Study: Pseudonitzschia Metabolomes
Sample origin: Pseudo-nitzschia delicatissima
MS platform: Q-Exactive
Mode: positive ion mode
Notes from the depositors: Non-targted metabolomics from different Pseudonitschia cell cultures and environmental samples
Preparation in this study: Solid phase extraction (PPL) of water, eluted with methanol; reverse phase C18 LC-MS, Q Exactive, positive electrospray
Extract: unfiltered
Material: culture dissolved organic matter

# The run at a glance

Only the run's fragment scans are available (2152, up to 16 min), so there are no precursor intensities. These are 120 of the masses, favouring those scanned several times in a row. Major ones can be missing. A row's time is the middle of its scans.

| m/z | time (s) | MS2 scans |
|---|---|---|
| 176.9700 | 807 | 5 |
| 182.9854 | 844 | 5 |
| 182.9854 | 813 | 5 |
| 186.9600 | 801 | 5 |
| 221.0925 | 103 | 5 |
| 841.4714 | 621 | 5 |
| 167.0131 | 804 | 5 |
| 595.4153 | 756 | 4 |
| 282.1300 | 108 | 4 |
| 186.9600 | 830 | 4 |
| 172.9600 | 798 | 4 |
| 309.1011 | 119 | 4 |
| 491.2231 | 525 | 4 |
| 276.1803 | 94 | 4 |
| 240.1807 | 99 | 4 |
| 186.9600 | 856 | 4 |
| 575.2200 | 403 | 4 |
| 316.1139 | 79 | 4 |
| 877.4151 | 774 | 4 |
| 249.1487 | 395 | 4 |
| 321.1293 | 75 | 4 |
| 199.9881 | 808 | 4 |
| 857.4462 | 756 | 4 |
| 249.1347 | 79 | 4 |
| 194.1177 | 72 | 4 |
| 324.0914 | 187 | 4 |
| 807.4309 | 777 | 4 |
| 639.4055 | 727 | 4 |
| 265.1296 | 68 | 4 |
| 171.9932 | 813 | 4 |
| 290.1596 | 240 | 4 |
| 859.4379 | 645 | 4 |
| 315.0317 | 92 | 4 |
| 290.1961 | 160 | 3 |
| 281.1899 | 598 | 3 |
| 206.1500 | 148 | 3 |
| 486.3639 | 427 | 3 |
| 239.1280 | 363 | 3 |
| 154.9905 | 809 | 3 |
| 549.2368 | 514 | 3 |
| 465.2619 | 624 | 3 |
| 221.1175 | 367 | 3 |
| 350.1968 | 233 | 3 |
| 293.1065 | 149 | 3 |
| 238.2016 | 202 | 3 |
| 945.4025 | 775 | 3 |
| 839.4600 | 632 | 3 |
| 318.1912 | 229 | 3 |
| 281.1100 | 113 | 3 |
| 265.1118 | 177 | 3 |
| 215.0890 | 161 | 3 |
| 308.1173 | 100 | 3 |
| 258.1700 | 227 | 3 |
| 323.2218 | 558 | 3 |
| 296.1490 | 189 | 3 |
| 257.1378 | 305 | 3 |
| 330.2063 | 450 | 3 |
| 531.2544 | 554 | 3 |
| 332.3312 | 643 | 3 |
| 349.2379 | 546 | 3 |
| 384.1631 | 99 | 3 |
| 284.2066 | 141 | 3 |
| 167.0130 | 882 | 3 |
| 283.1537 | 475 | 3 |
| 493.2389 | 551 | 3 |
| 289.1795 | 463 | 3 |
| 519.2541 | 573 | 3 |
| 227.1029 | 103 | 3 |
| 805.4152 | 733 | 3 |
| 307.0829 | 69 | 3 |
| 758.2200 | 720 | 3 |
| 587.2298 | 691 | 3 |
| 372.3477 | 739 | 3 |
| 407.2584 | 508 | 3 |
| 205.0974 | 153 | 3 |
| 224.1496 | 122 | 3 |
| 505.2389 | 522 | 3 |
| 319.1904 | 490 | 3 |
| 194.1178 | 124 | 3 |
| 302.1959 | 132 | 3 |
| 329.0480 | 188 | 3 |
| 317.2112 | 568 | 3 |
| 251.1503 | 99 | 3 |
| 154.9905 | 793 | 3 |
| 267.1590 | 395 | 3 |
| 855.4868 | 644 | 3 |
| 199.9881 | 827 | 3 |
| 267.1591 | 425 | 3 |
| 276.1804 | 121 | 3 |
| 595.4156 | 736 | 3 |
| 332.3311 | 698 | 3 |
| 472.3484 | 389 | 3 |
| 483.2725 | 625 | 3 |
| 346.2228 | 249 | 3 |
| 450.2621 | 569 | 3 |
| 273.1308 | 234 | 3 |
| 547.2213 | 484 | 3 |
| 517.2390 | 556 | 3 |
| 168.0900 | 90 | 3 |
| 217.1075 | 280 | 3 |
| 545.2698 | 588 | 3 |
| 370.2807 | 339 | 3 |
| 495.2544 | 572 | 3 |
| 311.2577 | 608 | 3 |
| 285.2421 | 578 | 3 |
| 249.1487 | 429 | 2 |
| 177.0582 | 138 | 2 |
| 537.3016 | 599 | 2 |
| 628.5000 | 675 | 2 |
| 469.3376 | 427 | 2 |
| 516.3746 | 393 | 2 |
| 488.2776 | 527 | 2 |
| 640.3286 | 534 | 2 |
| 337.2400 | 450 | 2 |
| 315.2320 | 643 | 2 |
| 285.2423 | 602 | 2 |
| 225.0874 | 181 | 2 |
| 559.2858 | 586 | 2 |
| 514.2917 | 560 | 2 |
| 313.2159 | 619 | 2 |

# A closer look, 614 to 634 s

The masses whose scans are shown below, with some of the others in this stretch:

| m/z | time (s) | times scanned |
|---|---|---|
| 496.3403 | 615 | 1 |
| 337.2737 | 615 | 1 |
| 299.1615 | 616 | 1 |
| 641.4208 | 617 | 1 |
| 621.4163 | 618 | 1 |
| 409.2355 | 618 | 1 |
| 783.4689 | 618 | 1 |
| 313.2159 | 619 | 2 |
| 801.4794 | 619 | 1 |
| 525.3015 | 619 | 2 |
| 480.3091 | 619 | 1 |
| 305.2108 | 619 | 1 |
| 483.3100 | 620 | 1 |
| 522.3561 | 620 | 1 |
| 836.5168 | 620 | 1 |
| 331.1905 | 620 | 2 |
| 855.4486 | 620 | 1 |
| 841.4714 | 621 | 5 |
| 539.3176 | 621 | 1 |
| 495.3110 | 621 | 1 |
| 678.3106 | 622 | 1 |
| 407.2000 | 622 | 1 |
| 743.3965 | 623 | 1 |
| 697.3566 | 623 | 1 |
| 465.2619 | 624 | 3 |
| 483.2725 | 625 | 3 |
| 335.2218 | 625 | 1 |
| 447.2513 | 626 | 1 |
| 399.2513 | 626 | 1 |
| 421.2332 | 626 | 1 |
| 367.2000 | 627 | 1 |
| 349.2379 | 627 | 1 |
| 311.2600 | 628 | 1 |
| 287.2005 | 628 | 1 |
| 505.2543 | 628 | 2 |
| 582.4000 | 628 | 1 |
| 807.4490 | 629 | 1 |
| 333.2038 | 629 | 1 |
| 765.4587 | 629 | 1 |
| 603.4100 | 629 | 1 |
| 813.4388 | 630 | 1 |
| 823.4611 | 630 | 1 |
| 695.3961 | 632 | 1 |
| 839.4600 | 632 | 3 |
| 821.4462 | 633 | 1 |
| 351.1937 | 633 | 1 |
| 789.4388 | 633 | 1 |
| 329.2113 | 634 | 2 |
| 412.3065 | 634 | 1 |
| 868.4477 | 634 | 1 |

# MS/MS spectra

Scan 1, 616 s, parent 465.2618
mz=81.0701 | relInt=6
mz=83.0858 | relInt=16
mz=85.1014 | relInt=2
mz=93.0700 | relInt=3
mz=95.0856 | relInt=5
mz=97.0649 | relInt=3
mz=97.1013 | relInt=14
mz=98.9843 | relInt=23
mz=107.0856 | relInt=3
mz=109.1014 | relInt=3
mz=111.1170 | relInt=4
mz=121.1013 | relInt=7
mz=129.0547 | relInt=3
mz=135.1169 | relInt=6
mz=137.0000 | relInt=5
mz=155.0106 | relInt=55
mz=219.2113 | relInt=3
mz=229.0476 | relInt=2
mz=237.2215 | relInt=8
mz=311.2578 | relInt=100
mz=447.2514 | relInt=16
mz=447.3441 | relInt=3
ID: Best ion formula, uncertain: C22H42O8P+. Estimated probability 0.81.
Peaks:
- 447.2514 C22H40O7P+ loss of H2O
- 311.2578 C19H35O3+
- 237.2215 C16H29O+
- 155.0106 C3H8O5P+
- 137.0000 C3H6O4P+
- 135.1169 C10H15+
- 121.1013 C9H13+
- 111.1170 C8H15+
- 98.9843 H4O4P+
- 97.1013 C7H13+
- 95.0856 C7H11+
- 83.0858 C6H11+
- 81.0701 C6H9+

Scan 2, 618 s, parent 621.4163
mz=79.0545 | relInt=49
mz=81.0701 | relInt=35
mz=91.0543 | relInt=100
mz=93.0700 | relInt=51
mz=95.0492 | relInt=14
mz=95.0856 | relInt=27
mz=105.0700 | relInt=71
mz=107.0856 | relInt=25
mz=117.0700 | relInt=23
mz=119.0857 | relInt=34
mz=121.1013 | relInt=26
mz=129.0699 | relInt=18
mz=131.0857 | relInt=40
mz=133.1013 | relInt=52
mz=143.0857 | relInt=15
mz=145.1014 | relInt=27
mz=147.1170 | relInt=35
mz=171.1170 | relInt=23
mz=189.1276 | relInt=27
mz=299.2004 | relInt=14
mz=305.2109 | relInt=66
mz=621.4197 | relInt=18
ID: [M+Na]+ of C30H62O11; a weak lead is CCCCCCCCCCOCCOCCOCCOCCOCCOCCOCCOCCOCCOCCO or something close to it. Estimated probability 0.51. Likely class: Organooxygen compounds. This ion alone may not settle the call.
Peaks:
- 621.4197 C30H62NaO11+ (precursor)
- 305.2109 C19H29O3+
- 299.2004 C20H27O2+
- 189.1276 C13H17O+
- 171.1170 C13H15+
- 147.1170 C11H15+
- 145.1014 C11H13+
- 143.0857 C11H11+
- 133.1013 C10H13+
- 131.0857 C10H11+
- 129.0699 C10H9+
- 121.1013 C9H13+
- 119.0857 C9H11+
- 117.0700 C9H9+
- 107.0856 C8H11+
- 105.0700 C8H9+
- 95.0856 C7H11+
- 95.0492 C6H7O+
- 93.0700 C7H9+
- 91.0543 C7H7+
- 81.0701 C6H9+
- 79.0545 C6H7+

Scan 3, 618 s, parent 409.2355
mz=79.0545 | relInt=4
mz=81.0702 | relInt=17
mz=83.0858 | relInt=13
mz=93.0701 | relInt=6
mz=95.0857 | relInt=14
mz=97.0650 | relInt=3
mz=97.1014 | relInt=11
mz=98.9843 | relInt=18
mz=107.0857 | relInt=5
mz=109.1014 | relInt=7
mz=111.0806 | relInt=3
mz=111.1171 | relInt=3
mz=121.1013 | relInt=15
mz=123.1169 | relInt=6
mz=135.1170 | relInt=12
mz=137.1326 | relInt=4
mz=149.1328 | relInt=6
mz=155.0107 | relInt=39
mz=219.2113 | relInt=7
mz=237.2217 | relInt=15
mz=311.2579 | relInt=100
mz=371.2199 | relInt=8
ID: A weak lead: LPA 16:1, C19H37O7P, [M+H]+. Estimated probability 0.56.
Peaks:
- 371.2199 C16H36O7P+ loss of C3H2
- 311.2579 C19H35O3+ loss of H3PO4
- 237.2217 C16H29O+
- 219.2113 C16H27+
- 155.0107 C3H8O5P+
- 149.1328 C11H17+
- 135.1170 C10H15+
- 123.1169 C9H15+
- 121.1013 C9H13+
- 109.1014 C8H13+
- 107.0857 C8H11+
- 98.9843 H4O4P+
- 97.1014 C7H13+
- 95.0857 C7H11+
- 93.0701 C7H9+
- 83.0858 C6H11+
- 81.0702 C6H9+

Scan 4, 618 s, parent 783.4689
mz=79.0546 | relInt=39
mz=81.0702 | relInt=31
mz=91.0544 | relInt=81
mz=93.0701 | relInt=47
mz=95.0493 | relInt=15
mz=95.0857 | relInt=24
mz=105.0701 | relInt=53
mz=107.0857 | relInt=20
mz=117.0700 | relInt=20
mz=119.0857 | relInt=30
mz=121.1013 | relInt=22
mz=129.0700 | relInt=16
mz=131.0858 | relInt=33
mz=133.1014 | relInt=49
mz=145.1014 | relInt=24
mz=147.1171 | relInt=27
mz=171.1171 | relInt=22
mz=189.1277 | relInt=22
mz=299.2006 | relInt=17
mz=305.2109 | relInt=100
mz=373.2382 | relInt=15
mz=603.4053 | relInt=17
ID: Losses from the precursor: C6H12O6 to 603.4053. By mass alone: 171.1171 C13H15+, 147.1171 C11H15+, 145.1014 C11H13+, 133.1014 C10H13+, 131.0858 C10H11+, 129.0700 C10H9+, 121.1013 C9H13+, 119.0857 C9H11+, 117.0700 C9H9+, 107.0857 C8H11+, 105.0701 C8H9+, 95.0857 C7H11+, 95.0493 C6H7O+, 93.0701 C7H9+, 91.0544 C7H7+, 81.0702 C6H9+, 79.0546 C6H7+. Possible markers: 91.0544 (benzyl or tropylium). Formula: undetermined. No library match.

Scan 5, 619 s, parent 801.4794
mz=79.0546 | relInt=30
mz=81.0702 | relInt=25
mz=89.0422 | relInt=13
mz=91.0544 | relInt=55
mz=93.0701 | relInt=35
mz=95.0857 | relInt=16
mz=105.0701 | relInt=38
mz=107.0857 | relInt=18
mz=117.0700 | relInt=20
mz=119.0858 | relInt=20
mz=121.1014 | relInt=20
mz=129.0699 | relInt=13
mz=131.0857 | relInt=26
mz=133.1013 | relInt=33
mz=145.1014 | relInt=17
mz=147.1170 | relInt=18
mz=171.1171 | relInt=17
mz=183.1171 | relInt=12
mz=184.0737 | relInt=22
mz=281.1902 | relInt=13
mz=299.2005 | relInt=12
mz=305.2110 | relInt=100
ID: By mass alone: 171.1171 C13H15+, 147.1170 C11H15+, 145.1014 C11H13+, 133.1013 C10H13+, 131.0857 C10H11+, 129.0699 C10H9+, 121.1014 C9H13+, 119.0858 C9H11+, 117.0700 C9H9+, 107.0857 C8H11+, 105.0701 C8H9+, 95.0857 C7H11+, 93.0701 C7H9+, 91.0544 C7H7+, 81.0702 C6H9+, 79.0546 C6H7+. Possible markers: 91.0544 (benzyl or tropylium). Formula: undetermined. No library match.

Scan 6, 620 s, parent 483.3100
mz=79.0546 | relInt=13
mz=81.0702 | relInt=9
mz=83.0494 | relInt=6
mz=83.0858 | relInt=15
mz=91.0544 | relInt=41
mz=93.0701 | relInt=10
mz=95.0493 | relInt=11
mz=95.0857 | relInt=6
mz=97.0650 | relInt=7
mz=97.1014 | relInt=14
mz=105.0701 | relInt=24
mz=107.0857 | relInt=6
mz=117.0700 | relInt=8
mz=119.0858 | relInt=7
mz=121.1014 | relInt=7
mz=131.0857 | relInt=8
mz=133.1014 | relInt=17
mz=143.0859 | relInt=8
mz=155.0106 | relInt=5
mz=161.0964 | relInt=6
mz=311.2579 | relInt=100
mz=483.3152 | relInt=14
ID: Best ion formula, uncertain: C30H43O5+. The call may need more than this one scan. Estimated probability 0.61.
Peaks:
- 483.3152 C30H43O5+ (precursor)
- 311.2579 C19H35O3+
- 161.0964 C11H13O+
- 143.0859 C11H11+
- 133.1014 C10H13+
- 131.0857 C10H11+
- 121.1014 C9H13+
- 119.0858 C9H11+
- 117.0700 C9H9+
- 107.0857 C8H11+
- 105.0701 C8H9+
- 97.1014 C7H13+
- 97.0650 C6H9O+
- 95.0857 C7H11+
- 95.0493 C6H7O+
- 93.0701 C7H9+
- 91.0544 C7H7+
- 83.0858 C6H11+
- 83.0494 C5H7O+
- 81.0702 C6H9+
- 79.0546 C6H7+
Structure candidates for C30H46O7 [M+H-2H2O]+, most likely first:
- 0.19 Cucurbitacin R, CC(C)(O)CCC(=O)C(C)(O)C1C(O)CC2(C)C3CC=C4C(CC(O)C(=O)C4(C)C)C3(C)C(=O)CC12C
- 0.81 none of these

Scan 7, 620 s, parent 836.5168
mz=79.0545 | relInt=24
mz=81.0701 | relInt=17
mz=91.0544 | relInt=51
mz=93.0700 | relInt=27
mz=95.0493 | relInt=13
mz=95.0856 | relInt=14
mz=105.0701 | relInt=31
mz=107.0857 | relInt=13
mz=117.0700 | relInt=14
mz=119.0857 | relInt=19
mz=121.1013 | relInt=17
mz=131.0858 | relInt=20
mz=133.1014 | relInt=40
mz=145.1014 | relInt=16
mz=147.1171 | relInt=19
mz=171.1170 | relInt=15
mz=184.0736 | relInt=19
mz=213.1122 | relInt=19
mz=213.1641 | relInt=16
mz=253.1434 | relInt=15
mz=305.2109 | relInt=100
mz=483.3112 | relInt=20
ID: By mass alone: 171.1170 C13H15+, 147.1171 C11H15+, 145.1014 C11H13+, 133.1014 C10H13+, 131.0858 C10H11+, 121.1013 C9H13+, 119.0857 C9H11+, 117.0700 C9H9+, 107.0857 C8H11+, 105.0701 C8H9+, 95.0856 C7H11+, 95.0493 C6H7O+, 93.0700 C7H9+, 91.0544 C7H7+, 81.0701 C6H9+, 79.0545 C6H7+. Possible markers: 91.0544 (benzyl or tropylium). Formula: undetermined. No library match.

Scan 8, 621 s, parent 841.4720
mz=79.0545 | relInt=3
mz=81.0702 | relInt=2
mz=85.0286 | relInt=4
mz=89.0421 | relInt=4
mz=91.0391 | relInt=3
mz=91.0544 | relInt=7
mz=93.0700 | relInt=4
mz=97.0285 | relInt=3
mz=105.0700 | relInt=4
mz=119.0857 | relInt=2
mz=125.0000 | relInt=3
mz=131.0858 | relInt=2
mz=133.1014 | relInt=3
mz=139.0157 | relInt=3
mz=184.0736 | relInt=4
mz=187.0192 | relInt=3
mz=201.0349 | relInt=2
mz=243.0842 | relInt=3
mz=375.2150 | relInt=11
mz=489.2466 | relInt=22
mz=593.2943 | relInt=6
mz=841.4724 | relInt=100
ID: By mass alone: 133.1014 C10H13+, 131.0858 C10H11+, 119.0857 C9H11+, 105.0700 C8H9+, 97.0285 C5H5O2+, 93.0700 C7H9+, 91.0544 C7H7+, 91.0391 C3H7O3+, 85.0286 C4H5O2+, 81.0702 C6H9+, 79.0545 C6H7+. Possible markers: 91.0544 (benzyl or tropylium). Formula: undetermined. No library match.

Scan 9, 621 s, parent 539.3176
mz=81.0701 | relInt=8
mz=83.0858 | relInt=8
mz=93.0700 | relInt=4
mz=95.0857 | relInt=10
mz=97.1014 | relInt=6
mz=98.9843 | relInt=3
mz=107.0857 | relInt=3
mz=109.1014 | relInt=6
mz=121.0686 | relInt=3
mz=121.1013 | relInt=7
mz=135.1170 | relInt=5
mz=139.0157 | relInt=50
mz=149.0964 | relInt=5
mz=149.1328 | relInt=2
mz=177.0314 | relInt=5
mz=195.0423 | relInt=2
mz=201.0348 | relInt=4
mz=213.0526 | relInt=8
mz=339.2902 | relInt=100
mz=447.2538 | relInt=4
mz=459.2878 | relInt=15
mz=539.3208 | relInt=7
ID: Best ion formula, uncertain: C26H52O7PS+. Estimated probability 0.61.
Peaks:
- 539.3208 C26H52O7PS+ (precursor)
- 459.2878 C24H44O6P+
- 339.2902 C21H39O3+
- 213.0526 C6H14O6P+
- 201.0348 C5H14O4PS+
- 177.0314 C6H10O4P+
- 149.0964 C10H13O+
- 139.0157 C3H8O4P+
- 135.1170 C10H15+
- 121.1013 C9H13+
- 109.1014 C8H13+
- 97.1014 C7H13+
- 95.0857 C7H11+
- 93.0700 C7H9+
- 83.0858 C6H11+
- 81.0701 C6H9+

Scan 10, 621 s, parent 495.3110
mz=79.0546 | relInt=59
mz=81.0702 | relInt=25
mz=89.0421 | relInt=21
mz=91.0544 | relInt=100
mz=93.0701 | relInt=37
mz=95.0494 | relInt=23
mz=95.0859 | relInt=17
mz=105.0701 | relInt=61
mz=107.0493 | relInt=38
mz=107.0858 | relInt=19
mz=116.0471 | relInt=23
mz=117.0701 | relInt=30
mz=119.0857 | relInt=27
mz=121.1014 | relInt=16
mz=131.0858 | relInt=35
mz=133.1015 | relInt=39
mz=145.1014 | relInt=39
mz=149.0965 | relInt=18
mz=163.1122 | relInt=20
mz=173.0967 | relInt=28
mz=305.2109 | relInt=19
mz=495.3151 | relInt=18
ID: Ranked ion formulas (unconfirmed): C31H43O5+, score 0.85. Under C31H43O5+: fragment formulas: 305.2109 C19H29O3+, 173.0967 C12H13O+, 163.1122 C11H15O+, 149.0965 C10H13O+, 145.1014 C11H13+, 133.1015 C10H13+, 131.0858 C10H11+, 121.1014 C9H13+, 119.0857 C9H11+, 117.0701 C9H9+, 107.0858 C8H11+, 107.0493 C7H7O+, 105.0701 C8H9+, 95.0859 C7H11+, 95.0494 C6H7O+, 93.0701 C7H9+, 91.0544 C7H7+, 81.0702 C6H9+, 79.0546 C6H7+. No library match.

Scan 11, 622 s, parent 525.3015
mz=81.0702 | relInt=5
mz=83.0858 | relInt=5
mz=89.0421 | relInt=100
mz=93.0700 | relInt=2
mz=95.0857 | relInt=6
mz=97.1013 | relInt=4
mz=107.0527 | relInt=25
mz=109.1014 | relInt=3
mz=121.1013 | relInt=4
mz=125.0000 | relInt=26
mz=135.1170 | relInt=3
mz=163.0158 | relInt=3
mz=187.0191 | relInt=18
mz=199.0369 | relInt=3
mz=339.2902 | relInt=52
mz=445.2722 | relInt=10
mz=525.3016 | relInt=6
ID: By mass alone: 95.0857 C7H11+, 83.0858 C6H11+, 81.0702 C6H9+. Ranked ion formulas (unconfirmed): C25H50O7PS+, score 0.12. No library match.

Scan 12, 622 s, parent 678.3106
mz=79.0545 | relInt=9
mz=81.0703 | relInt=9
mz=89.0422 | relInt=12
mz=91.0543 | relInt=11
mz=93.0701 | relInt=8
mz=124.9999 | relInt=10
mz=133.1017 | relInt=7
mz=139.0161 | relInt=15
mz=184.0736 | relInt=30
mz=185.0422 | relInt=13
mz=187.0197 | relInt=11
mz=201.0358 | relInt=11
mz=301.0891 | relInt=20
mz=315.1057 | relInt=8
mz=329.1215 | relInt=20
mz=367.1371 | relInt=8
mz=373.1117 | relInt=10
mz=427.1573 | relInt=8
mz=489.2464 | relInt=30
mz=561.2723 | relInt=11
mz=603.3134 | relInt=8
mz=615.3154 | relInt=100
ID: By mass alone: 133.1017 C10H13+, 93.0701 C7H9+, 91.0543 C7H7+, 81.0703 C6H9+, 79.0545 C6H7+. Formula: undetermined. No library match.

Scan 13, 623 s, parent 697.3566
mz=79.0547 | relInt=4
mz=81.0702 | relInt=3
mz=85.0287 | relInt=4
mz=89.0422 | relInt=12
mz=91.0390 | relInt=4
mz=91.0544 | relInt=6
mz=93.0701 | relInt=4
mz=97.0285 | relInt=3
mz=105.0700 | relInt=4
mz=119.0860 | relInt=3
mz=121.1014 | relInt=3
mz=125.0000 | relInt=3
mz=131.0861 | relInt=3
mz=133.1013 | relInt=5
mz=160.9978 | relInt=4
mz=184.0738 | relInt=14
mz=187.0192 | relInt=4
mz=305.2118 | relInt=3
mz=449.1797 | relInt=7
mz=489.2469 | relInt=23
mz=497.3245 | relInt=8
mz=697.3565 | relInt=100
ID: By mass alone: 133.1013 C10H13+, 131.0861 C10H11+, 121.1014 C9H13+, 119.0860 C9H11+, 105.0700 C8H9+, 97.0285 C5H5O2+, 93.0701 C7H9+, 91.0544 C7H7+, 91.0390 C3H7O3+, 85.0287 C4H5O2+, 81.0702 C6H9+, 79.0547 C6H7+. Possible markers: 91.0544 (benzyl or tropylium). Formula: undetermined. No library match.

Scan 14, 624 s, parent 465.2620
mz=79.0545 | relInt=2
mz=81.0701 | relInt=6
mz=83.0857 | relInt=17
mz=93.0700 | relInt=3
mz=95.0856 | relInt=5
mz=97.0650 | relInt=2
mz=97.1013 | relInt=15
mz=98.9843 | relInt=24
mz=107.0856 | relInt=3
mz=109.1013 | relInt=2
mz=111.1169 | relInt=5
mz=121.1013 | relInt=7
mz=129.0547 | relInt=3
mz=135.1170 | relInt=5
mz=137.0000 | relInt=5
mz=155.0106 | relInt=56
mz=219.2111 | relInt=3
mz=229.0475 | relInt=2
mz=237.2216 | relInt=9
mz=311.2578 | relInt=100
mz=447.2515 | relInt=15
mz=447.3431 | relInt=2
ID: Best ion formula, uncertain: C22H42O8P+. Estimated probability 0.81. Likely class: Glycerophospholipids.
Peaks:
- 447.2515 C22H40O7P+ loss of H2O
- 311.2578 C19H35O3+
- 237.2216 C16H29O+
- 155.0106 C3H8O5P+
- 137.0000 C3H6O4P+
- 135.1170 C10H15+
- 121.1013 C9H13+
- 111.1169 C8H15+
- 98.9843 H4O4P+
- 97.1013 C7H13+
- 95.0856 C7H11+
- 83.0857 C6H11+
- 81.0701 C6H9+

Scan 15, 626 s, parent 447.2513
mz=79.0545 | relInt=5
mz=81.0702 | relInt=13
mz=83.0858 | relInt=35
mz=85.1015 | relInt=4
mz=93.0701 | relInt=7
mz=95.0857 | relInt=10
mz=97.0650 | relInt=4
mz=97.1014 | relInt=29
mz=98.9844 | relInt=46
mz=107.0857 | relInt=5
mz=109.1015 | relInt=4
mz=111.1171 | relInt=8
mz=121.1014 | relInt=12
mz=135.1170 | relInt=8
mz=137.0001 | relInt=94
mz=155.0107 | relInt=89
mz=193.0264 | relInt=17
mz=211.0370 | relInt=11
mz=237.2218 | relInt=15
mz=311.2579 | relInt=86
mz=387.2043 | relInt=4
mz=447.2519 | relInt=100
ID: Best ion formula, uncertain: C22H40O7P+. Estimated probability 0.78.
Peaks:
- 447.2519 C22H40O7P+ (precursor)
- 311.2579 C19H35O3+
- 237.2218 C16H29O+
- 211.0370 C6H12O6P+
- 193.0264 C6H10O5P+
- 155.0107 C3H8O5P+
- 137.0001 C3H6O4P+
- 135.1170 C10H15+
- 121.1014 C9H13+
- 111.1171 C8H15+
- 109.1015 C8H13+
- 107.0857 C8H11+
- 98.9844 H4O4P+
- 97.1014 C7H13+
- 95.0857 C7H11+
- 93.0701 C7H9+
- 83.0858 C6H11+
- 81.0702 C6H9+
- 79.0545 C6H7+

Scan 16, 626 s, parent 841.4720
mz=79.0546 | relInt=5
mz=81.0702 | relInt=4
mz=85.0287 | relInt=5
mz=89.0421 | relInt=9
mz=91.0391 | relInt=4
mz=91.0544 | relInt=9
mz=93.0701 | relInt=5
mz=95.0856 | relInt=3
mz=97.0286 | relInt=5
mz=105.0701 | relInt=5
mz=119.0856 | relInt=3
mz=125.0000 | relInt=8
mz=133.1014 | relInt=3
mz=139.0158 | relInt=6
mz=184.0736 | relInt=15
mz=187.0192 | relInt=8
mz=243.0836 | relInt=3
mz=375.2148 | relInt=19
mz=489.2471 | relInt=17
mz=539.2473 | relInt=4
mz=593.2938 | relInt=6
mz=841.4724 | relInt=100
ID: By mass alone: 133.1014 C10H13+, 119.0856 C9H11+, 105.0701 C8H9+, 97.0286 C5H5O2+, 95.0856 C7H11+, 93.0701 C7H9+, 91.0544 C7H7+, 91.0391 C3H7O3+, 85.0287 C4H5O2+, 81.0702 C6H9+, 79.0546 C6H7+. Possible markers: 91.0544 (benzyl or tropylium). Formula: undetermined. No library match.

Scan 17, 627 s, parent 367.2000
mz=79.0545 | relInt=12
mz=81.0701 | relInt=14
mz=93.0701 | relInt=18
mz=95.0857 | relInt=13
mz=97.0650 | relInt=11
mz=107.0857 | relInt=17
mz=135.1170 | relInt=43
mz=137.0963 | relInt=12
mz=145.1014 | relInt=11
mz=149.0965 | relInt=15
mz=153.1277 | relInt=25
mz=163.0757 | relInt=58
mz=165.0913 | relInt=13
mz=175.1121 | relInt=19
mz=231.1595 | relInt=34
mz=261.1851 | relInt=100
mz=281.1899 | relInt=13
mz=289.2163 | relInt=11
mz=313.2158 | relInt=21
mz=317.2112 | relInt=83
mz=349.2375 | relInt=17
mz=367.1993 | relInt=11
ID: By mass alone: 153.1277 C10H17O+, 149.0965 C10H13O+, 145.1014 C11H13+, 137.0963 C9H13O+, 135.1170 C10H15+, 107.0857 C8H11+, 97.0650 C6H9O+, 95.0857 C7H11+, 93.0701 C7H9+, 81.0701 C6H9+, 79.0545 C6H7+. Formula: undetermined. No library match.

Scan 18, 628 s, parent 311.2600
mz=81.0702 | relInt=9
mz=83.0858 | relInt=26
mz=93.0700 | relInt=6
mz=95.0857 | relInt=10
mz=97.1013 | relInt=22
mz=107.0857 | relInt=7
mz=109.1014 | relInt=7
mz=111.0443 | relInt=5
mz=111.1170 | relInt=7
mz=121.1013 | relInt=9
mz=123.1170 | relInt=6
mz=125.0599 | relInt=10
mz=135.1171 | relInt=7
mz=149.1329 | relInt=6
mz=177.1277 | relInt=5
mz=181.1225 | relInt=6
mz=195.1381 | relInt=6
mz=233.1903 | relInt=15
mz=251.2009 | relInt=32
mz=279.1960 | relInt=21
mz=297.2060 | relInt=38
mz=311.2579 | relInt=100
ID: The ion is C19H35O3+. Estimated probability 0.97.
Peaks:
- 311.2579 C19H35O3+ (precursor)
- 251.2009 C16H27O2+ loss of C3H8O
- 233.1903 C16H25O+
- 195.1381 C12H19O2+
- 181.1225 C11H17O2+
- 149.1329 C11H17+
- 135.1171 C10H15+
- 125.0599 C7H9O2+
- 123.1170 C9H15+
- 121.1013 C9H13+
- 111.1170 C8H15+
- 111.0443 C6H7O2+
- 109.1014 C8H13+
- 107.0857 C8H11+
- 97.1013 C7H13+
- 95.0857 C7H11+
- 93.0700 C7H9+
- 83.0858 C6H11+
- 81.0702 C6H9+

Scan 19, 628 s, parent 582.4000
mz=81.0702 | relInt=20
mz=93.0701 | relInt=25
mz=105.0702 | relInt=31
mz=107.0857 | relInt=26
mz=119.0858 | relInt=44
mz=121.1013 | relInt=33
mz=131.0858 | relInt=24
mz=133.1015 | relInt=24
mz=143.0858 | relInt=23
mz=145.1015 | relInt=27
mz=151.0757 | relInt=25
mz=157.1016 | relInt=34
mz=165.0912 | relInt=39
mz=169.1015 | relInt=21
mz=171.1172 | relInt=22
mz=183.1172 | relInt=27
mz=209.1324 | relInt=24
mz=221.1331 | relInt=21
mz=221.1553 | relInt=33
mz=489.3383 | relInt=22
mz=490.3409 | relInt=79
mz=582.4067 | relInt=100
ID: Best ion formula, uncertain: C40H53O3+. What was isolated is the M+1 isotope of that ion. Estimated probability 0.84.

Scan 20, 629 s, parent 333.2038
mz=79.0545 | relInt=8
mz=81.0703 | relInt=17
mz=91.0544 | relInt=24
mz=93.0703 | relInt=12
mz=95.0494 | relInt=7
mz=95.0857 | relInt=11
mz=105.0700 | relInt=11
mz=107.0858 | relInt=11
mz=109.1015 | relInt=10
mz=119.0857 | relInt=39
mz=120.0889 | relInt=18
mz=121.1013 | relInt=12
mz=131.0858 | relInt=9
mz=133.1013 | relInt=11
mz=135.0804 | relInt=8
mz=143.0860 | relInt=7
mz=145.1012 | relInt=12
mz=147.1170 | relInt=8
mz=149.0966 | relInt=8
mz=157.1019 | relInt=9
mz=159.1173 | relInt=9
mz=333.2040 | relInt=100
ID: Best ion formula, uncertain: C18H30NaO4+. The call may need more than this one scan. Estimated probability 0.75.
Peaks:
- 333.2040 C18H30NaO4+ (precursor)
- 159.1173 C12H15+
- 157.1019 C12H13+
- 149.0966 C10H13O+
- 147.1170 C11H15+
- 145.1012 C11H13+
- 143.0860 C11H11+
- 135.0804 C9H11O+
- 133.1013 C10H13+
- 131.0858 C10H11+
- 121.1013 C9H13+
- 119.0857 C9H11+
- 109.1015 C8H13+
- 107.0858 C8H11+
- 105.0700 C8H9+
- 95.0857 C7H11+
- 95.0494 C6H7O+
- 93.0703 C7H9+
- 91.0544 C7H7+
- 81.0703 C6H9+
- 79.0545 C6H7+

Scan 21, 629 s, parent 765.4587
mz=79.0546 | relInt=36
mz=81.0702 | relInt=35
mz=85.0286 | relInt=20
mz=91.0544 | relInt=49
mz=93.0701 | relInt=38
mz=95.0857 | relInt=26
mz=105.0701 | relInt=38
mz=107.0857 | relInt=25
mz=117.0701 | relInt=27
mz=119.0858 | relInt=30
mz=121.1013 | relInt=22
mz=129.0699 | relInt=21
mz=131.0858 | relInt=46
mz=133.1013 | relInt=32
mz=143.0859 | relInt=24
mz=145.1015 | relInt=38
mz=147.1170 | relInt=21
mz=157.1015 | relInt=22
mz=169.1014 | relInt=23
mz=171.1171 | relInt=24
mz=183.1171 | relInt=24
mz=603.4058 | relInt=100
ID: Losses from the precursor: C6H10O5 to 603.4058. By mass alone: 171.1171 C13H15+, 169.1014 C13H13+, 157.1015 C12H13+, 147.1170 C11H15+, 145.1015 C11H13+, 143.0859 C11H11+, 133.1013 C10H13+, 131.0858 C10H11+, 129.0699 C10H9+, 121.1013 C9H13+, 119.0858 C9H11+, 117.0701 C9H9+, 107.0857 C8H11+, 105.0701 C8H9+, 95.0857 C7H11+, 93.0701 C7H9+, 91.0544 C7H7+, 85.0286 C4H5O2+, 81.0702 C6H9+, 79.0546 C6H7+. Possible markers: 91.0544 (benzyl or tropylium). Formula: undetermined. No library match.

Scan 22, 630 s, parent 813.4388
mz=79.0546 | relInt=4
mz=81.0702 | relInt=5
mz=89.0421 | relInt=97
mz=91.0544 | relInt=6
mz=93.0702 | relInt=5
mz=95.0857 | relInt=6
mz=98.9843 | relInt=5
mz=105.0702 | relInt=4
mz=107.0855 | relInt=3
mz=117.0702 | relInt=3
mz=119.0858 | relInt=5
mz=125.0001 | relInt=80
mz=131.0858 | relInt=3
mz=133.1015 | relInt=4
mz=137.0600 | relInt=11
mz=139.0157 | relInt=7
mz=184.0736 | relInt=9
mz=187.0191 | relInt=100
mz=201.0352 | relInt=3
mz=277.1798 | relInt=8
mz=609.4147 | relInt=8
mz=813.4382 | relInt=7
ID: By mass alone: 95.0857 C7H11+, 93.0702 C7H9+, 91.0544 C7H7+, 81.0702 C6H9+. Formula: undetermined. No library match.

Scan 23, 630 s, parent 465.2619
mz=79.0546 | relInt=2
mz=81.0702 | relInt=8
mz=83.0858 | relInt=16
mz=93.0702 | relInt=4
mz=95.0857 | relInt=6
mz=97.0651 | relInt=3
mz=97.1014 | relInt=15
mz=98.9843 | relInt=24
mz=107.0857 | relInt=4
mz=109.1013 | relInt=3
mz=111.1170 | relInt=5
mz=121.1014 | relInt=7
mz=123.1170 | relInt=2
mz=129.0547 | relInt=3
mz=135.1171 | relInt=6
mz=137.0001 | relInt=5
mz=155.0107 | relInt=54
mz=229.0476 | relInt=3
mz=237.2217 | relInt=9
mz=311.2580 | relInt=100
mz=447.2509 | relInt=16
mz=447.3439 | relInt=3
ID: Best ion formula, uncertain: C22H42O8P+. Estimated probability 0.81.
Peaks:
- 447.2509 C22H40O7P+ loss of H2O
- 311.2580 C19H35O3+
- 237.2217 C16H29O+
- 155.0107 C3H8O5P+
- 137.0001 C3H6O4P+
- 135.1171 C10H15+
- 121.1014 C9H13+
- 111.1170 C8H15+
- 98.9843 H4O4P+
- 97.1014 C7H13+
- 95.0857 C7H11+
- 83.0858 C6H11+
- 81.0702 C6H9+

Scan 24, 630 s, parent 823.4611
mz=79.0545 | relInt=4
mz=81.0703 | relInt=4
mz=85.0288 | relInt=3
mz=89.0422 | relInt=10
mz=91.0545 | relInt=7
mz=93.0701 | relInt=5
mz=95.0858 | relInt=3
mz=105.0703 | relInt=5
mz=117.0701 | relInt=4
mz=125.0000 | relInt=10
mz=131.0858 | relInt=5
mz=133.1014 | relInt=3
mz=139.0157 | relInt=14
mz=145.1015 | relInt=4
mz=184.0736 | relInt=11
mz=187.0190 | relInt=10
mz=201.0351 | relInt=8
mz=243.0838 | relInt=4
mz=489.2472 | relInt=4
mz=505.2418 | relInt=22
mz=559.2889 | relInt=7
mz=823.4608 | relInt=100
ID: By mass alone: 145.1015 C11H13+, 133.1014 C10H13+, 131.0858 C10H11+, 117.0701 C9H9+, 105.0703 C8H9+, 95.0858 C7H11+, 93.0701 C7H9+, 91.0545 C7H7+, 85.0288 C4H5O2+, 81.0703 C6H9+, 79.0545 C6H7+. Possible markers: 91.0545 (benzyl or tropylium). Formula: undetermined. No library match.

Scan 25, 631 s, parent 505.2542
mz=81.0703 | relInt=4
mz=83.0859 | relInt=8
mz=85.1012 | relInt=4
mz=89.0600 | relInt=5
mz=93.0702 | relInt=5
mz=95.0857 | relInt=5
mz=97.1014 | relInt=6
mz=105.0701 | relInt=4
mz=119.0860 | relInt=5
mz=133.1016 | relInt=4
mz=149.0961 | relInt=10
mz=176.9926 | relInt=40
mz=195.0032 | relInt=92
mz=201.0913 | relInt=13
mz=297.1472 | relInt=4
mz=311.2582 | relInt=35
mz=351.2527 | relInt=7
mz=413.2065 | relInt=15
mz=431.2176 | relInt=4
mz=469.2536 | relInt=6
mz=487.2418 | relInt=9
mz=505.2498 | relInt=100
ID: Ranked ion formulas (unconfirmed): C22H43NaO9P+, score 0.64. Top candidate: [M+Na]+ of C22H43O9P. Under C22H43NaO9P+: fragment formulas: 431.2176 C19H37NaO7P+, 413.2065 C19H35NaO6P+, 351.2527 C21H35O4+, 311.2582 C19H35O3+, 297.1472 C12H26O6P+, 201.0913 C13H13O2+, 195.0032 C3H9NaO6P+, 176.9926 C3H7NaO5P+, 149.0961 C10H13O+, 133.1016 C10H13+, 119.0860 C9H11+, 105.0701 C8H9+, 97.1014 C7H13+, 95.0857 C7H11+, 93.0702 C7H9+, 89.0600 C4H9O2+, 85.1012 C6H13+, 83.0859 C6H11+, 81.0703 C6H9+. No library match.

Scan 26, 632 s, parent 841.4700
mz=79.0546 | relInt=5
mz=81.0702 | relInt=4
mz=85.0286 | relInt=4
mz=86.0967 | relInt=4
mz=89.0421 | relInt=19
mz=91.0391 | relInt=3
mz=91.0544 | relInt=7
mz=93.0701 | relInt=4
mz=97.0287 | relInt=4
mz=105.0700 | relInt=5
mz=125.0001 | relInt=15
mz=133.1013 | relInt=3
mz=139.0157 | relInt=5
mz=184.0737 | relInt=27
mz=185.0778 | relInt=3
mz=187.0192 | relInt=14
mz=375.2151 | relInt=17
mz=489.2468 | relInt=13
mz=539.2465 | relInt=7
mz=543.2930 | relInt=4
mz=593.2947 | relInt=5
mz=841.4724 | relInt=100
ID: By mass alone: 133.1013 C10H13+, 105.0700 C8H9+, 97.0287 C5H5O2+, 93.0701 C7H9+, 91.0544 C7H7+, 91.0391 C3H7O3+, 86.0967 C5H12N+, 85.0286 C4H5O2+, 81.0702 C6H9+, 79.0546 C6H7+. Possible markers: 91.0544 (benzyl or tropylium). Formula: undetermined. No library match.

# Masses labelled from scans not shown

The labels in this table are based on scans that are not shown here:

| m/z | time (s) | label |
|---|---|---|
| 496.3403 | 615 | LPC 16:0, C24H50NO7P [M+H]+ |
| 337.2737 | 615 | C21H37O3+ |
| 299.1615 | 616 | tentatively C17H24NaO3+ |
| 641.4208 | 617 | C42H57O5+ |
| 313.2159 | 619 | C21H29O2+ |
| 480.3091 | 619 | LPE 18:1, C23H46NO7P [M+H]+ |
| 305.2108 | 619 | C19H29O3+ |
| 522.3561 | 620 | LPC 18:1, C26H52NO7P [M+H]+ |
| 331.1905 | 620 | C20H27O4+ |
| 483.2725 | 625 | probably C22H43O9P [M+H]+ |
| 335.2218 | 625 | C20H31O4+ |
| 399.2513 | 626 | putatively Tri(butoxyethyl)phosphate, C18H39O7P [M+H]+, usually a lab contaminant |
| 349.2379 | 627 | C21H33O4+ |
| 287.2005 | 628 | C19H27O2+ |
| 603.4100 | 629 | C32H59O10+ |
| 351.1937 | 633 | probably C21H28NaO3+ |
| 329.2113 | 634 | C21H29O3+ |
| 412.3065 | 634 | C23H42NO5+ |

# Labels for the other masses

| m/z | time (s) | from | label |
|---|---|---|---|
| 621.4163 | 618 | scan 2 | tentatively CCCCCCCCCCOCCOCCOCCOCCOCCOCCOCCOCCOCCOCCO or an isomer, C30H62O11 [M+Na]+, usually a lab contaminant |
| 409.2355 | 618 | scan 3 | tentatively LPA 16:1, C19H37O7P [M+H]+ |
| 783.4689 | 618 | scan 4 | not assigned |
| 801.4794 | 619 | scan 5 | not assigned |
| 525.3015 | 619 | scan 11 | not assigned |
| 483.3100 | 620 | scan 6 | tentatively C30H43O5+ |
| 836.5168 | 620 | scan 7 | not assigned |
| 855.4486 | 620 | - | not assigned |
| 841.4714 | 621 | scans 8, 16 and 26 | not assigned |
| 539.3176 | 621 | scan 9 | tentatively C26H52O7PS+ |
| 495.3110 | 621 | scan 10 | not assigned |
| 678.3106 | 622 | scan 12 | not assigned |
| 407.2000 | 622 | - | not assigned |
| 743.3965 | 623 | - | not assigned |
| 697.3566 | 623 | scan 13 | not assigned |
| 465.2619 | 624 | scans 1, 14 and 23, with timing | probably [M+H-H2O]+ of the molecule that gives 483.2725 (C22H43O9P) |
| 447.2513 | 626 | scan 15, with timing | probably [M+H-2H2O]+ of the molecule that gives 483.2725 (C22H43O9P) |
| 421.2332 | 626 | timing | probably [M+Na]+ of the molecule that gives 399.2513 (putatively Tri(butoxyethyl)phosphate), usually a lab contaminant |
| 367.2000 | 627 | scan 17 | not assigned |
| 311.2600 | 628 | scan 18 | C19H35O3+ |
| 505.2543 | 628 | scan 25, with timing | probably [M+Na]+ of the molecule that gives 483.2725 (C22H43O9P) |
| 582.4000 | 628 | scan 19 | perhaps an isotope peak of C40H53O3+ |
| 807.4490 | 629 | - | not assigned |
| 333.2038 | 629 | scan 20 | tentatively C18H30NaO4+ |
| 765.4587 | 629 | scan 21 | not assigned |
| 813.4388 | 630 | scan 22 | not assigned |
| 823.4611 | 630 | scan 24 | not assigned |
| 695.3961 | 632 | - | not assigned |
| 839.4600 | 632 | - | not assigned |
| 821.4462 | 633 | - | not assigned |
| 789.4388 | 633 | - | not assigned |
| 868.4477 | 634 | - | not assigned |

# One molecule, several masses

- At 625 s, 4 masses probably come from one molecule, C22H43O9P: 483.2725 [M+H]+, 505.2543 [M+Na]+, 465.2619 [M+H-H2O]+ and 447.2513 [M+H-2H2O]+.
- At 626 s, 2 masses probably come from one molecule, putatively Tri(butoxyethyl)phosphate (C18H39O7P), usually a lab contaminant: 399.2513 [M+H]+ and 421.2332 [M+Na]+.